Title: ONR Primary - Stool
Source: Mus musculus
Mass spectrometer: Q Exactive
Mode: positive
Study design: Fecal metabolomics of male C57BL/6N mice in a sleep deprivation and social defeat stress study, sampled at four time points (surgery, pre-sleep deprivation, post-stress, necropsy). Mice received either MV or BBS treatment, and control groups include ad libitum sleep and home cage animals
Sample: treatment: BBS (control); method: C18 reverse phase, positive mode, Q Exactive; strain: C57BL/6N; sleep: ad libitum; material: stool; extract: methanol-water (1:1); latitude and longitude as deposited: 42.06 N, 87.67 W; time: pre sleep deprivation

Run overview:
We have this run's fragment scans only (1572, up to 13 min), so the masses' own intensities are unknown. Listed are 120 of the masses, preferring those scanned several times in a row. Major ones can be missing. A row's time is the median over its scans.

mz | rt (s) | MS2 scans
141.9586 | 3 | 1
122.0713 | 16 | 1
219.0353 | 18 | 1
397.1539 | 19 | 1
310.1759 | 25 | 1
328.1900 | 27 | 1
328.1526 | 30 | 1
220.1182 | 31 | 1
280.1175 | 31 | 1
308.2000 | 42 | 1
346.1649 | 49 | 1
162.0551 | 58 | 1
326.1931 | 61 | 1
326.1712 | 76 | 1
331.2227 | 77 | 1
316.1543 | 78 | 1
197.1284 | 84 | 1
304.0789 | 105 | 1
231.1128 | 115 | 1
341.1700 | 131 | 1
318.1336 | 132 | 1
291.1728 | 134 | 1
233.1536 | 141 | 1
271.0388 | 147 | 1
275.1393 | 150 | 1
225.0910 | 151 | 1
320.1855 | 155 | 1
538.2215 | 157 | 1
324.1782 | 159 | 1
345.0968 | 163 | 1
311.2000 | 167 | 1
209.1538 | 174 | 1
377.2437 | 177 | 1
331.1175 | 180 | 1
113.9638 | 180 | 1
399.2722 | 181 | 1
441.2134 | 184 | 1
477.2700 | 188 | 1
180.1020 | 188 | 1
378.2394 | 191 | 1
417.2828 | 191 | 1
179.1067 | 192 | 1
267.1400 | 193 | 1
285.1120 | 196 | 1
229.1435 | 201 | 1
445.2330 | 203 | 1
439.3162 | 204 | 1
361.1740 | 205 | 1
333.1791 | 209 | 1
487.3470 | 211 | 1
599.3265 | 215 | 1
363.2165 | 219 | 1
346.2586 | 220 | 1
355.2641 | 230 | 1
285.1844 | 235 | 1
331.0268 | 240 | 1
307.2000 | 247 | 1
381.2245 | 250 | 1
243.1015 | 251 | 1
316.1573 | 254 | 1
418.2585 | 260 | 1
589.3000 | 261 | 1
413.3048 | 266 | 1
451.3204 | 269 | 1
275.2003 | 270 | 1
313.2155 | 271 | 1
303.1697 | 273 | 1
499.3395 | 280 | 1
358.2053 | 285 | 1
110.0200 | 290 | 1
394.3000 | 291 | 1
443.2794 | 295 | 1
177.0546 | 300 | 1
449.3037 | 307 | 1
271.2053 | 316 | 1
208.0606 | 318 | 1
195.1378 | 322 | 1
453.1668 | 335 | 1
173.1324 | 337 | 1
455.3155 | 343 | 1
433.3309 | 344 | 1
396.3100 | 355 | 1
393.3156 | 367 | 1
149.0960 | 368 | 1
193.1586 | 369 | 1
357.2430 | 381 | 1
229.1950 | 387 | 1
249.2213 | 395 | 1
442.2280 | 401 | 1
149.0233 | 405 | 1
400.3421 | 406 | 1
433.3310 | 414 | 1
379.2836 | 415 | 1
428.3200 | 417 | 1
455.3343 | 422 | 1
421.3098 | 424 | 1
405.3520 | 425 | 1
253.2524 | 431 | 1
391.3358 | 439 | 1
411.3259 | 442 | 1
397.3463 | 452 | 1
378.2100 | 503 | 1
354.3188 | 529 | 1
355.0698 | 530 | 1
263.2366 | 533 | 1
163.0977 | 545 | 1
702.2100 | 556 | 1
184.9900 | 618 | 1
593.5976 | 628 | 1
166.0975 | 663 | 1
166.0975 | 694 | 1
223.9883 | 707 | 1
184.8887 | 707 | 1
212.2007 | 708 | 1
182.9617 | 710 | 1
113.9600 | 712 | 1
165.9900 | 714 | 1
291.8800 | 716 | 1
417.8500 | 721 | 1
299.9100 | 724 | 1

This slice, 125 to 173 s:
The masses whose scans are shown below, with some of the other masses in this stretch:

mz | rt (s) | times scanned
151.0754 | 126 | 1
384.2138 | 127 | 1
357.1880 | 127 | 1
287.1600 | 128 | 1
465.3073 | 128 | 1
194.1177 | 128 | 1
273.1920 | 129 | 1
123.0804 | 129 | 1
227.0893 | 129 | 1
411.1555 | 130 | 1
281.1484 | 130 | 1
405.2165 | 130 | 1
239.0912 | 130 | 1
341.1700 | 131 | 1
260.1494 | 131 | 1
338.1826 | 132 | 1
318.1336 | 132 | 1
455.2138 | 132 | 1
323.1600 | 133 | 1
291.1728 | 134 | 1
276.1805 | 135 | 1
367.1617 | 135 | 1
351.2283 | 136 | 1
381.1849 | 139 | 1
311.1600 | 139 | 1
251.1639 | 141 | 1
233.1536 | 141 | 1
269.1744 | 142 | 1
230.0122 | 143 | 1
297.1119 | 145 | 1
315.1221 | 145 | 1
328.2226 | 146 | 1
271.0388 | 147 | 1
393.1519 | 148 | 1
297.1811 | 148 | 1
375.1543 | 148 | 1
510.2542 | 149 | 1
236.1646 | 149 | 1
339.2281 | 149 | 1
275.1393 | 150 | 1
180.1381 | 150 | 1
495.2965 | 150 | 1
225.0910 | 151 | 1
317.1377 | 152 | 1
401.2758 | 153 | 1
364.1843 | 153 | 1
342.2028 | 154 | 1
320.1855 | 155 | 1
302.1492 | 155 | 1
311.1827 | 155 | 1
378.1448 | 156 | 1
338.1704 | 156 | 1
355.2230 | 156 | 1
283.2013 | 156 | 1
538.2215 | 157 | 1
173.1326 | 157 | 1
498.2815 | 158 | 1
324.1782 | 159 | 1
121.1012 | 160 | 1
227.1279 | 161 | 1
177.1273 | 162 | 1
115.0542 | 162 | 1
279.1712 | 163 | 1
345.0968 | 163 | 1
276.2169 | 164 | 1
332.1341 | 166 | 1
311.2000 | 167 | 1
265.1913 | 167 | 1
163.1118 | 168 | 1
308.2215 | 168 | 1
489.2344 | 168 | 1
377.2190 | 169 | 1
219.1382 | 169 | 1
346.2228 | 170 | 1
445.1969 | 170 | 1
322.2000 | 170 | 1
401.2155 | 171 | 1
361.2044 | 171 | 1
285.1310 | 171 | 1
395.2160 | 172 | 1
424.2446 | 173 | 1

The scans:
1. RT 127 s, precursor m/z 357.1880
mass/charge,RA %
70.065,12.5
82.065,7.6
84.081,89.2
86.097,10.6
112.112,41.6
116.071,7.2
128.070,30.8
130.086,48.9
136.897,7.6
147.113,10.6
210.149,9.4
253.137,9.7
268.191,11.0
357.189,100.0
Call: Fragments with one fitting formula: 116.071 C5H10NO2+, 112.112 C7H14N+, 86.097 C5H12N+, 84.081 C5H10N+, 82.065 C5H8N+, 70.065 C4H8N+. Commonly read as 84.081 (lysine or pipecolate immonium), though other structures fit.

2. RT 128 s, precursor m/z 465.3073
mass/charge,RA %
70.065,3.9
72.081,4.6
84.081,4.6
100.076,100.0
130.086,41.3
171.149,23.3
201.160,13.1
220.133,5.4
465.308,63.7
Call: Tentative composition C24H41N4O5+. This scan alone may not settle the call.
Peak assignments: 72.081: C4H10N+; 84.081: C5H10N+; 100.076: C5H10NO+; 130.086: C6H12NO2+; 171.149: C9H19N2O+; 201.160: C10H21N2O2+; 220.133: C13H18NO2+; 465.308: precursor

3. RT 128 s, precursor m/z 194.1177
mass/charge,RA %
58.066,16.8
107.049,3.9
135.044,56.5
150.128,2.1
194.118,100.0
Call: Tentatively (4-carboxyphenyl)methyl-trimethylazanium, C[N+](C)(C)Cc1ccc(C(=O)O)cc1 or a related isomer (C11H16NO2, [M]+).
Ranked candidates for C11H16NO2 [M]+: (4-carboxyphenyl)methyl-trimethylazanium, C[N+](C)(C)Cc1ccc(C(=O)O)cc1 (0.50); (3-carboxyphenyl)methyl-trimethylazanium, C[N+](C)(C)Cc1cccc(C(=O)O)c1 (0.06); none of these (0.44)
Peak assignments: 58.066: C3H8N+; 107.049: C7H7O+ (C4H9NO lost); 135.044: C8H7O2+ (C3H9N lost); 194.118: precursor

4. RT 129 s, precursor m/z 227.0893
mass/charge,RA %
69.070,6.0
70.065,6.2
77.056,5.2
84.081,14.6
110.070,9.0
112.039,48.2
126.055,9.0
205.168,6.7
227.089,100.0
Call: Fragments with one fitting formula: 84.081 C5H10N+, 70.065 C4H8N+, 69.070 C5H9+. Commonly read as 84.081 (lysine or pipecolate immonium), though other structures fit.

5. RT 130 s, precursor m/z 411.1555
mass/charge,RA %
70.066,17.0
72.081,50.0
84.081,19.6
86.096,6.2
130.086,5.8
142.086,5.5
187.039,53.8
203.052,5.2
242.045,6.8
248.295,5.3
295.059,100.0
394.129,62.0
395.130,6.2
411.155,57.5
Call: Formula candidates: C22H23N2O6+ 0.85. If C22H23N2O6+: peaks explained: 394.129 C22H20NO6+, 295.059 C17H11O5+, 242.045 C13H8NO4+, 187.039 C11H7O3+, 142.086 C7H12NO2+, 130.086 C6H12NO2+, 86.096 C5H12N+, 84.081 C5H10N+, 72.081 C4H10N+, 70.066 C4H8N+. Precursor loses NH3 to 394.129.

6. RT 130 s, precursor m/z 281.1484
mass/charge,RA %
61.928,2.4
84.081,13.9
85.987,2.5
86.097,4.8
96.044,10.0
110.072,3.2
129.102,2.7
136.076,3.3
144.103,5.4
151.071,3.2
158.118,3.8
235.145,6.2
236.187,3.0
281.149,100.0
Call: Tentative composition C14H21N2O4+. This scan alone may not settle the call.
Peak assignments: 84.081: C5H10N+; 85.987: C2NO3+; 86.097: C5H12N+; 96.044: C5H6NO+; 129.102: C6H13N2O+; 136.076: C8H10NO+; 144.103: C7H14NO2+; 151.071: C4H11N2O4+; 158.118: C8H16NO2+; 235.145: C13H19N2O2+ (CH2O2 lost); 281.149: precursor

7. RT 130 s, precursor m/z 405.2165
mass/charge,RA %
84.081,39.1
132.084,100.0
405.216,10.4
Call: Formula candidates: C17H33N4O5S+ 0.26. Fragments with one fitting formula: 84.081 C5H10N+. Commonly read as 84.081 (lysine or pipecolate immonium), though other structures fit.

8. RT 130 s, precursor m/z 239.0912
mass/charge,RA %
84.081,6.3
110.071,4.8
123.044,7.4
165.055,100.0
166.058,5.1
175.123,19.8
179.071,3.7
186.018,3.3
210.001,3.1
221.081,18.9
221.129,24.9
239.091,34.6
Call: Likely formula C12H14O5 ([M+H]+, ion C12H15O5+). This scan alone may not settle the call.
Peak assignments: 123.044: C7H7O2+; 165.055: C9H9O3+ (C3H6O2 lost); 221.081: C12H13O4+ (H2O lost); 239.091: precursor

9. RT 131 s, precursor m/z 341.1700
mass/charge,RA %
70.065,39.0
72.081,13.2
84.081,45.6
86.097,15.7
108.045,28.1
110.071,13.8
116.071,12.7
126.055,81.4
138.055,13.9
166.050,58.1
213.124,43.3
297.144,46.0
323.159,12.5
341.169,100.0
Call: Tentatively Miridesap, O=C(O)C1CCCN1C(=O)CCCCC(=O)N1CCCC1C(=O)O (C16H24N2O6, [M+H]+). This scan alone may not settle the call.
Ranked candidates for C16H24N2O6 [M+H]+: Miridesap, O=C(O)C1CCCN1C(=O)CCCCC(=O)N1CCCC1C(=O)O (0.52); none of these (0.48)
Peak assignments: 70.065: C4H8N+; 72.081: C4H10N+; 84.081: C5H10N+; 86.097: C5H12N+; 108.045: C6H6NO+; 116.071: C5H10NO2+; 126.055: C6H8NO2+; 138.055: C7H8NO2+; 166.050: C8H8NO3+; 213.124: C10H17N2O3+; 297.144: C14H21N2O5+ (C2H4O lost); 323.159: C16H23N2O5+ (H2O lost); 341.169: precursor

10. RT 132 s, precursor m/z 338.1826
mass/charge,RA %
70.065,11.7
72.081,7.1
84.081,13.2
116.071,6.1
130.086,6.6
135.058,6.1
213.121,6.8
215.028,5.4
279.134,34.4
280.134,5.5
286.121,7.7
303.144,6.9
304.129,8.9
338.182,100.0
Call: Fragments with one fitting formula: 116.071 C5H10NO2+, 84.081 C5H10N+, 72.081 C4H10N+, 70.065 C4H8N+. Commonly read as 84.081 (lysine or pipecolate immonium), 70.065 (proline immonium), though other structures fit.

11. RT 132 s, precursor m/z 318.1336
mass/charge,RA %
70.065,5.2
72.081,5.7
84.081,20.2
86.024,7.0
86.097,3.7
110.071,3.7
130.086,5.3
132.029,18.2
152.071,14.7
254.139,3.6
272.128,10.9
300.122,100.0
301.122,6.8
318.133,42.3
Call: Tentative composition C17H20NO5+. This scan alone may not settle the call.
Peak assignments: 70.065: C4H8N+; 72.081: C4H10N+; 84.081: C5H10N+; 86.024: C3H4NO2+; 130.086: C6H12NO2+; 132.029: C4H6NO4+; 152.071: C8H10NO2+; 272.128: C16H18NO3+ (CH2O2 lost); 300.122: C17H18NO4+ (H2O lost); 318.133: precursor

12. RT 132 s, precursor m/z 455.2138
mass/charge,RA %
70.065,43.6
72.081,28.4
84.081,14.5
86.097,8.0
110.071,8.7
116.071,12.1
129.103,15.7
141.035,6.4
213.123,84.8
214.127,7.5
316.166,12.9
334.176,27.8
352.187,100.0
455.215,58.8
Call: Tentative composition C20H31N4O8+. Another ion of the same compound would help confirm this.
Peak assignments: 70.065: C4H8N+; 72.081: C4H10N+; 84.081: C5H10N+; 86.097: C5H12N+; 110.071: C5H8N3+; 116.071: C5H10NO2+; 129.103: C6H13N2O+; 213.123: C10H17N2O3+; 316.166: C17H22N3O3+; 334.176: C17H24N3O4+; 352.187: C17H26N3O5+; 455.215: precursor

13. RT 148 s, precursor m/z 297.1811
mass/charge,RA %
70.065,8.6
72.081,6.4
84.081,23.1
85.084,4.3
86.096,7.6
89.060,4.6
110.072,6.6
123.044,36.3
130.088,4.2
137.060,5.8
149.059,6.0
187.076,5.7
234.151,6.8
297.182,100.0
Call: Ion formula C15H25N2O4+; adduct and structure open.
Peak assignments: 70.065: C4H8N+; 72.081: C4H10N+; 84.081: C5H10N+; 86.096: C5H12N+; 123.044: C7H7O2+; 137.060: C8H9O2+; 149.059: C9H9O2+; 187.076: C12H11O2+; 297.182: precursor

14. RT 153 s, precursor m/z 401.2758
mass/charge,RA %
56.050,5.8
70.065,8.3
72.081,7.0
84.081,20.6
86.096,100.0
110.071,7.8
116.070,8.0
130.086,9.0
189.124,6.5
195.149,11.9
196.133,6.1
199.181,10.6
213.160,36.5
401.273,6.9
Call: Likely formula C19H36N4O5 ([M+H]+, ion C19H37N4O5+).
Peak assignments: 56.050: C3H6N+; 70.065: C4H8N+; 72.081: C4H10N+; 84.081: C5H10N+; 86.096: C5H12N+; 110.071: C5H8N3+; 116.070: C5H10NO2+; 130.086: C6H12NO2+; 189.124: C8H17N2O3+; 195.149: C11H19N2O+; 196.133: C11H18NO2+; 199.181: C11H23N2O+; 213.160: C11H21N2O2+; 401.273: precursor

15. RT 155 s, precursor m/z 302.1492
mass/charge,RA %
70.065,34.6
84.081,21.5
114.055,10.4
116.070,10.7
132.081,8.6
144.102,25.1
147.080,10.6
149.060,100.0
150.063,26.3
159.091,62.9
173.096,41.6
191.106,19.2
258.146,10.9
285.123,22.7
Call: Tentative composition C16H20N3O3+.
Peak assignments: 70.065: C4H8N+; 84.081: C5H10N+; 114.055: C5H8NO2+; 116.070: C5H10NO2+; 132.081: C9H10N+; 144.102: C7H14NO2+; 147.080: C10H11O+; 149.060: C9H9O2+; 159.091: C10H11N2+; 173.096: C12H13O+; 191.106: C12H15O2+; 285.123: C16H17N2O3+ (NH3 lost)

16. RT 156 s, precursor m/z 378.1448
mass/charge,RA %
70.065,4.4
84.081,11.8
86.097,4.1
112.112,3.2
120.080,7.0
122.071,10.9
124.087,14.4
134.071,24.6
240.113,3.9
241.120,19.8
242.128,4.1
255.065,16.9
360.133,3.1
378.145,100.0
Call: Ion C21H20N3O4+; neutral C21H19N3O4, RDBE 14; structure open.
Peak assignments: 70.065: C4H8N+; 84.081: C5H10N+; 86.097: C5H12N+; 120.080: C8H10N+; 122.071: C6H8N3+; 124.087: C6H10N3+; 134.071: C7H8N3+; 240.113: C14H14N3O+; 241.120: C14H15N3O+•; 242.128: C14H16N3O+; 255.065: C15H11O4+; 360.133: C21H18N3O3+ (H2O lost); 378.145: precursor

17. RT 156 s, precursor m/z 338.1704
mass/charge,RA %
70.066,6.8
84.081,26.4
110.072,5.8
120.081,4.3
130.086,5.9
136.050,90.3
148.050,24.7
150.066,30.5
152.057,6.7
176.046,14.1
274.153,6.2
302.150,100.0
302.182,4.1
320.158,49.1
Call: Ion formula C16H24N3O5+; adduct and structure open.
Peak assignments: 70.066: C4H8N+; 84.081: C5H10N+; 110.072: C5H8N3+; 120.081: C8H10N+; 130.086: C6H12NO2+; 136.050: C6H6N3O+; 148.050: C7H6N3O+; 150.066: C7H8N3O+; 176.046: C8H6N3O2+; 302.150: C16H20N3O3+ (2 H2O lost)

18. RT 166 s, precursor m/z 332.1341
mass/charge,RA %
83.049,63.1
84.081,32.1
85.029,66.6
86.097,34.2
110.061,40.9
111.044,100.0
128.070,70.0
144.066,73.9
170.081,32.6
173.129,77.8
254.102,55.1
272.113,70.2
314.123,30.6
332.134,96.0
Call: Ion formula C14H22NO8+; adduct and structure open.
Peak assignments: 83.049: C5H7O+; 84.081: C5H10N+; 85.029: C4H5O2+; 86.097: C5H12N+; 110.061: C6H8NO+; 111.044: C6H7O2+; 128.070: C6H10NO2+; 144.066: C6H10NO3+; 170.081: C8H12NO3+; 254.102: C12H16NO5+ (C2H6O3 lost); 272.113: C12H18NO6+ (C2H4O2 lost); 314.123: C14H20NO7+ (H2O lost); 332.134: precursor

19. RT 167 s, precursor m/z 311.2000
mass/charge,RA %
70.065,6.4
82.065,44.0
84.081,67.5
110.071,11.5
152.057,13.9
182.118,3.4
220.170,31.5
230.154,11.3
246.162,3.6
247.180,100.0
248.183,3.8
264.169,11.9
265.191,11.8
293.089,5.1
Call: Fragments with one fitting formula: 110.071 C5H8N3+, 84.081 C5H10N+, 82.065 C5H8N+, 70.065 C4H8N+. Commonly read as 84.081 (lysine or pipecolate immonium), though other structures fit.

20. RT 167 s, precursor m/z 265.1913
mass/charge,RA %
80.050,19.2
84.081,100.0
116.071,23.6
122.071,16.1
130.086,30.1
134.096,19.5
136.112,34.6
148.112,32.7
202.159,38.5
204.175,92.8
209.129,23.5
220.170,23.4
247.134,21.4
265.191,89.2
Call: Tentative composition C15H25N2O2+. This scan alone may not settle the call.
Peak assignments: 80.050: C5H6N+; 84.081: C5H10N+; 116.071: C5H10NO2+; 130.086: C6H12NO2+; 134.096: C9H12N+; 136.112: C9H14N+; 148.112: C10H14N+; 202.159: C14H20N+ (CH5NO2 lost); 204.175: C14H22N+ (CH3NO2 lost); 209.129: C11H17N2O2+ (C4H8 lost); 220.170: C14H22NO+ (CH3NO lost); 265.191: precursor

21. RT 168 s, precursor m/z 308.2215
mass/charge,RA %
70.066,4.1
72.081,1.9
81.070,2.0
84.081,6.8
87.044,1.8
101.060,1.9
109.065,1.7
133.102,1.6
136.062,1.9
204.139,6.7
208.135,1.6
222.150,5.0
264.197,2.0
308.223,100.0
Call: Likely formula C18H29NO3 ([M+H]+, ion C18H30NO3+). This scan alone may not settle the call.
Peak assignments: 70.066: C4H8N+; 72.081: C4H10N+; 81.070: C6H9+; 84.081: C5H10N+; 87.044: C4H7O2+; 101.060: C5H9O2+; 109.065: C7H9O+; 133.102: C10H13+; 204.139: C13H18NO+; 222.150: C13H20NO2+ (C5H10O lost); 264.197: C16H26NO2+ (C2H4O lost); 308.223: precursor

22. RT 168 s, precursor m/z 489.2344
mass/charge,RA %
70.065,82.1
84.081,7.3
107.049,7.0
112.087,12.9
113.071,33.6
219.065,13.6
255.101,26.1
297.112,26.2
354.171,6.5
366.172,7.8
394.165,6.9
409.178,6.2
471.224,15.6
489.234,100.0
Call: Formula candidates: C24H33N4O7+ 0.41. Precursor loses H2O to 471.224. Fragments with one fitting formula: 113.071 C5H9N2O+, 112.087 C5H10N3+, 107.049 C7H7O+, 84.081 C5H10N+, 70.065 C4H8N+. Commonly read as 70.065 (proline immonium), though other structures fit.

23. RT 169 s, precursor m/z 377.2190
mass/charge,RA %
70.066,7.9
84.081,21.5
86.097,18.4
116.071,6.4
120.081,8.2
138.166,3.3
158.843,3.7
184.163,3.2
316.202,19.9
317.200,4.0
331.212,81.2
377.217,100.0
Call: Formula candidates: C19H29N4O4+ 0.25. Fragments with one fitting formula: 120.081 C8H10N+, 116.071 C5H10NO2+, 86.097 C5H12N+, 84.081 C5H10N+, 70.066 C4H8N+. Commonly read as 86.097 (leucine or isoleucine immonium), 84.081 (lysine or pipecolate immonium), though other structures fit.

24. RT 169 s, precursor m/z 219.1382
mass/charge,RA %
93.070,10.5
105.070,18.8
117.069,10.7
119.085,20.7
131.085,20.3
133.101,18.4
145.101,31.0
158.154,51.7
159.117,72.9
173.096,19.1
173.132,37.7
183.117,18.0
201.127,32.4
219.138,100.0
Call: Precursor loses H2O to 201.127, CH2O2 to 173.132, C2H6O to 173.096, C2H4O2 to 159.117. Fragments with one fitting formula: 173.132 C13H17+, 159.117 C12H15+, 145.101 C11H13+, 133.101 C10H13+, 131.085 C10H11+, 119.085 C9H11+, 117.069 C9H9+, 105.070 C8H9+, 93.070 C7H9+.

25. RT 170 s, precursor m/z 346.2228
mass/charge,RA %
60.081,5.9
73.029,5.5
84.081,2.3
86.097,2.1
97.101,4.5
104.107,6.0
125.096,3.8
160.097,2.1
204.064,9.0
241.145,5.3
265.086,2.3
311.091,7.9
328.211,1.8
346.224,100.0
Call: Tentative composition C17H32NO6+. This scan alone may not settle the call.
Peak assignments: 60.081: C3H10N+; 73.029: C3H5O2+; 84.081: C5H10N+; 86.097: C5H12N+; 97.101: C7H13+; 104.107: C5H14NO+; 125.096: C8H13O+; 160.097: C7H14NO3+; 241.145: C13H21O4+; 328.211: C17H30NO5+ (H2O lost); 346.224: precursor

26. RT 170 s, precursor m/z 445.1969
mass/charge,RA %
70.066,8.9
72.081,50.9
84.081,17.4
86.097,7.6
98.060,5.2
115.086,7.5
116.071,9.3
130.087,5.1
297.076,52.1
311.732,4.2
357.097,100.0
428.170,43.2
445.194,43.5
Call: Formula candidates: C23H29N2O7+ 0.64; C24H33N2O2S2+ 0.24. If C23H29N2O7+: fragment formulas: 428.170 C23H26NO7+, 357.097 C19H17O7+, 297.076 C17H13O5+, 130.087 C6H12NO2+, 116.071 C5H10NO2+, 115.086 C5H11N2O+, 98.060 C5H8NO+, 86.097 C5H12N+, 84.081 C5H10N+, 72.081 C4H10N+, 70.066 C4H8N+. Precursor loses NH3 to 428.170.

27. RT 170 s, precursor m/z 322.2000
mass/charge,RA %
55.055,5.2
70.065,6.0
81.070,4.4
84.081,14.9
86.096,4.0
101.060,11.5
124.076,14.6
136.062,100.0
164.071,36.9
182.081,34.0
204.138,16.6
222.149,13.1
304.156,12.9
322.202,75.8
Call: Ion formula C18H28NO4+; adduct and structure open.
Peak assignments: 55.055: C4H7+; 70.065: C4H8N+; 81.070: C6H9+; 84.081: C5H10N+; 86.096: C5H12N+; 101.060: C5H9O2+; 124.076: C7H10NO+; 164.071: C9H10NO2+; 182.081: C9H12NO3+; 204.138: C13H18NO+; 222.149: C13H20NO2+; 322.202: precursor

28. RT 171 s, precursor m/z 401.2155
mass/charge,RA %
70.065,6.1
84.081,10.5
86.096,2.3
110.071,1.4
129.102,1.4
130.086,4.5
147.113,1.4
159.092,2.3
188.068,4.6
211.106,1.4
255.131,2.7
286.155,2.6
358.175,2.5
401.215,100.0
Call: Fragments with one fitting formula: 159.092 C10H11N2+, 147.113 C6H15N2O2+, 129.102 C6H13N2O+, 110.071 C5H8N3+, 86.096 C5H12N+, 84.081 C5H10N+, 70.065 C4H8N+. Commonly read as 159.092 (tryptophan immonium), 86.096 (leucine or isoleucine immonium), 84.081 (lysine or pipecolate immonium), though other structures fit.

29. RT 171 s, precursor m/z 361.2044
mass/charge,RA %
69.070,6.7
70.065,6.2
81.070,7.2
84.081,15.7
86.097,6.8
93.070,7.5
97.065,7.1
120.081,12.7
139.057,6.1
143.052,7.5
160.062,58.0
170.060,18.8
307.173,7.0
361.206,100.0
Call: Precursor loses 3 H2O to 307.173. Fragments with one fitting formula: 120.081 C8H10N+, 97.065 C6H9O+, 93.070 C7H9+, 86.097 C5H12N+, 84.081 C5H10N+, 81.070 C6H9+, 70.065 C4H8N+, 69.070 C5H9+. Commonly read as 120.081 (phenylalanine immonium), 84.081 (lysine or pipecolate immonium), though other structures fit.

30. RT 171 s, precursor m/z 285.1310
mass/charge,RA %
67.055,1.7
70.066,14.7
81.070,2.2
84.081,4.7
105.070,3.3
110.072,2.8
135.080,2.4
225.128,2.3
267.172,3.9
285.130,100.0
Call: Fragments with one fitting formula: 105.070 C8H9+, 84.081 C5H10N+, 81.070 C6H9+, 70.066 C4H8N+, 67.055 C5H7+. Commonly read as 84.081 (lysine or pipecolate immonium), 70.066 (proline immonium), though other structures fit.

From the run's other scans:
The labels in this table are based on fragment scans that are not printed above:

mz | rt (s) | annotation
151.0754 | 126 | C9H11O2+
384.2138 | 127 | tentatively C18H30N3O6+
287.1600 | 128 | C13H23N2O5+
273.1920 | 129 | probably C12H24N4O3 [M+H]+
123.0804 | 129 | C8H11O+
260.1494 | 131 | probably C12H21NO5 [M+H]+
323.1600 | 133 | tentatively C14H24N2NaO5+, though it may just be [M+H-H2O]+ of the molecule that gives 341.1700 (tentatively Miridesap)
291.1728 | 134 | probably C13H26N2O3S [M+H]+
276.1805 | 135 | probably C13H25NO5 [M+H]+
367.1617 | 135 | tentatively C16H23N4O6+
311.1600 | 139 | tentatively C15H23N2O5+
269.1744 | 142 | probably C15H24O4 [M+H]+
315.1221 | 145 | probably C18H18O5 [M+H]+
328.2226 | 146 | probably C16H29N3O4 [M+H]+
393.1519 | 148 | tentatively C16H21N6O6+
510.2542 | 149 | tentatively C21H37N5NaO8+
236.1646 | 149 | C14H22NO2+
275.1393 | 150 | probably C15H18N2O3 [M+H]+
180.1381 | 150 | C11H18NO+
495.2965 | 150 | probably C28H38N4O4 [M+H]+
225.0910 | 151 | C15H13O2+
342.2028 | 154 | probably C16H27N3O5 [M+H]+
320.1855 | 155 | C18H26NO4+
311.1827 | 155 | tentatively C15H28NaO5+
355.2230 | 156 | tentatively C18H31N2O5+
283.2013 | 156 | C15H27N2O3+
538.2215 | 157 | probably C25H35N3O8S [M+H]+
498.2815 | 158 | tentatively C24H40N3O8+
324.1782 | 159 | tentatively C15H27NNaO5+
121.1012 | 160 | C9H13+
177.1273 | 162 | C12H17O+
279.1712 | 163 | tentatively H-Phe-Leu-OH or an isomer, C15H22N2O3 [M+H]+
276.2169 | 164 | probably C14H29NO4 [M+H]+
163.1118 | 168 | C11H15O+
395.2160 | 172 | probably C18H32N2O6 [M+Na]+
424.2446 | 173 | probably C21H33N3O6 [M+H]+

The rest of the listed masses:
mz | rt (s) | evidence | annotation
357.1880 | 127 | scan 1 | no label
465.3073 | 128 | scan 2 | tentatively C24H41N4O5+
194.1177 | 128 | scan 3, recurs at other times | tentatively (4-carboxyphenyl)methyl-trimethylazanium or an isomer, C11H16NO2 [M]+, usually a lab contaminant (perhaps background, or a peak's tail)
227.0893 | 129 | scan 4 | no label
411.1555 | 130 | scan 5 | no label
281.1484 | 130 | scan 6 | tentatively C14H21N2O4+
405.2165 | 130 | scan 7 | no label
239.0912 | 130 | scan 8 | probably C12H14O5 [M+H]+
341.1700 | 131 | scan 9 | tentatively Miridesap, C16H24N2O6 [M+H]+
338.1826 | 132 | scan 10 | no label
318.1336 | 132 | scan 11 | tentatively C17H20NO5+
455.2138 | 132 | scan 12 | tentatively C20H31N4O8+
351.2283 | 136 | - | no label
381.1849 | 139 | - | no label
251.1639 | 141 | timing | probably [M+H-H2O]+ of the molecule that gives 269.1744 (C15H24O4)
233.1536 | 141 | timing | probably [M+H-2H2O]+ of the molecule that gives 269.1744 (C15H24O4)
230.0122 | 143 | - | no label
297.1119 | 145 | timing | probably [M+H-H2O]+ of the molecule that gives 315.1221 (C18H18O5)
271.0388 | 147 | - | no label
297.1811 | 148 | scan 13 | C15H25N2O4+
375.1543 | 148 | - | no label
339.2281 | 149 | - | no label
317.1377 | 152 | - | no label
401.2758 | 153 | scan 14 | probably C19H36N4O5 [M+H]+
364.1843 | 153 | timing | probably [M+Na]+ of the molecule that gives 342.2028 (C16H27N3O5)
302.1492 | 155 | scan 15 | tentatively C16H20N3O3+
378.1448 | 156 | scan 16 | C21H20N3O4+
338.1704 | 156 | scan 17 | C16H24N3O5+
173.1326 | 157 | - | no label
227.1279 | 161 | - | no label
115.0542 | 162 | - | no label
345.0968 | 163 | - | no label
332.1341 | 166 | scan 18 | C14H22NO8+
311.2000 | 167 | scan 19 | no label
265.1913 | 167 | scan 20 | tentatively C15H25N2O2+
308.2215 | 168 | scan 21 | probably C18H29NO3 [M+H]+
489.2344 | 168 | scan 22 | no label
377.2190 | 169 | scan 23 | no label
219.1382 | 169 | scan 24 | no label
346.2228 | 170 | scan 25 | tentatively C17H32NO6+
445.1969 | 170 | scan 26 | no label
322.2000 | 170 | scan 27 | C18H28NO4+
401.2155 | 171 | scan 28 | no label
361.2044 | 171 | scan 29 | no label
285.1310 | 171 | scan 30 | no label

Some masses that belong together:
- At 142 s, 3 masses probably come from one molecule, C15H24O4: 269.1744 [M+H]+, 251.1639 [M+H-H2O]+ and 233.1536 [M+H-2H2O]+.
- At 145 s, 2 masses probably come from one molecule, C18H18O5: 315.1221 [M+H]+ and 297.1119 [M+H-H2O]+.
- At 154 s, 2 masses probably come from one molecule, C16H27N3O5: 342.2028 [M+H]+ and 364.1843 [M+Na]+.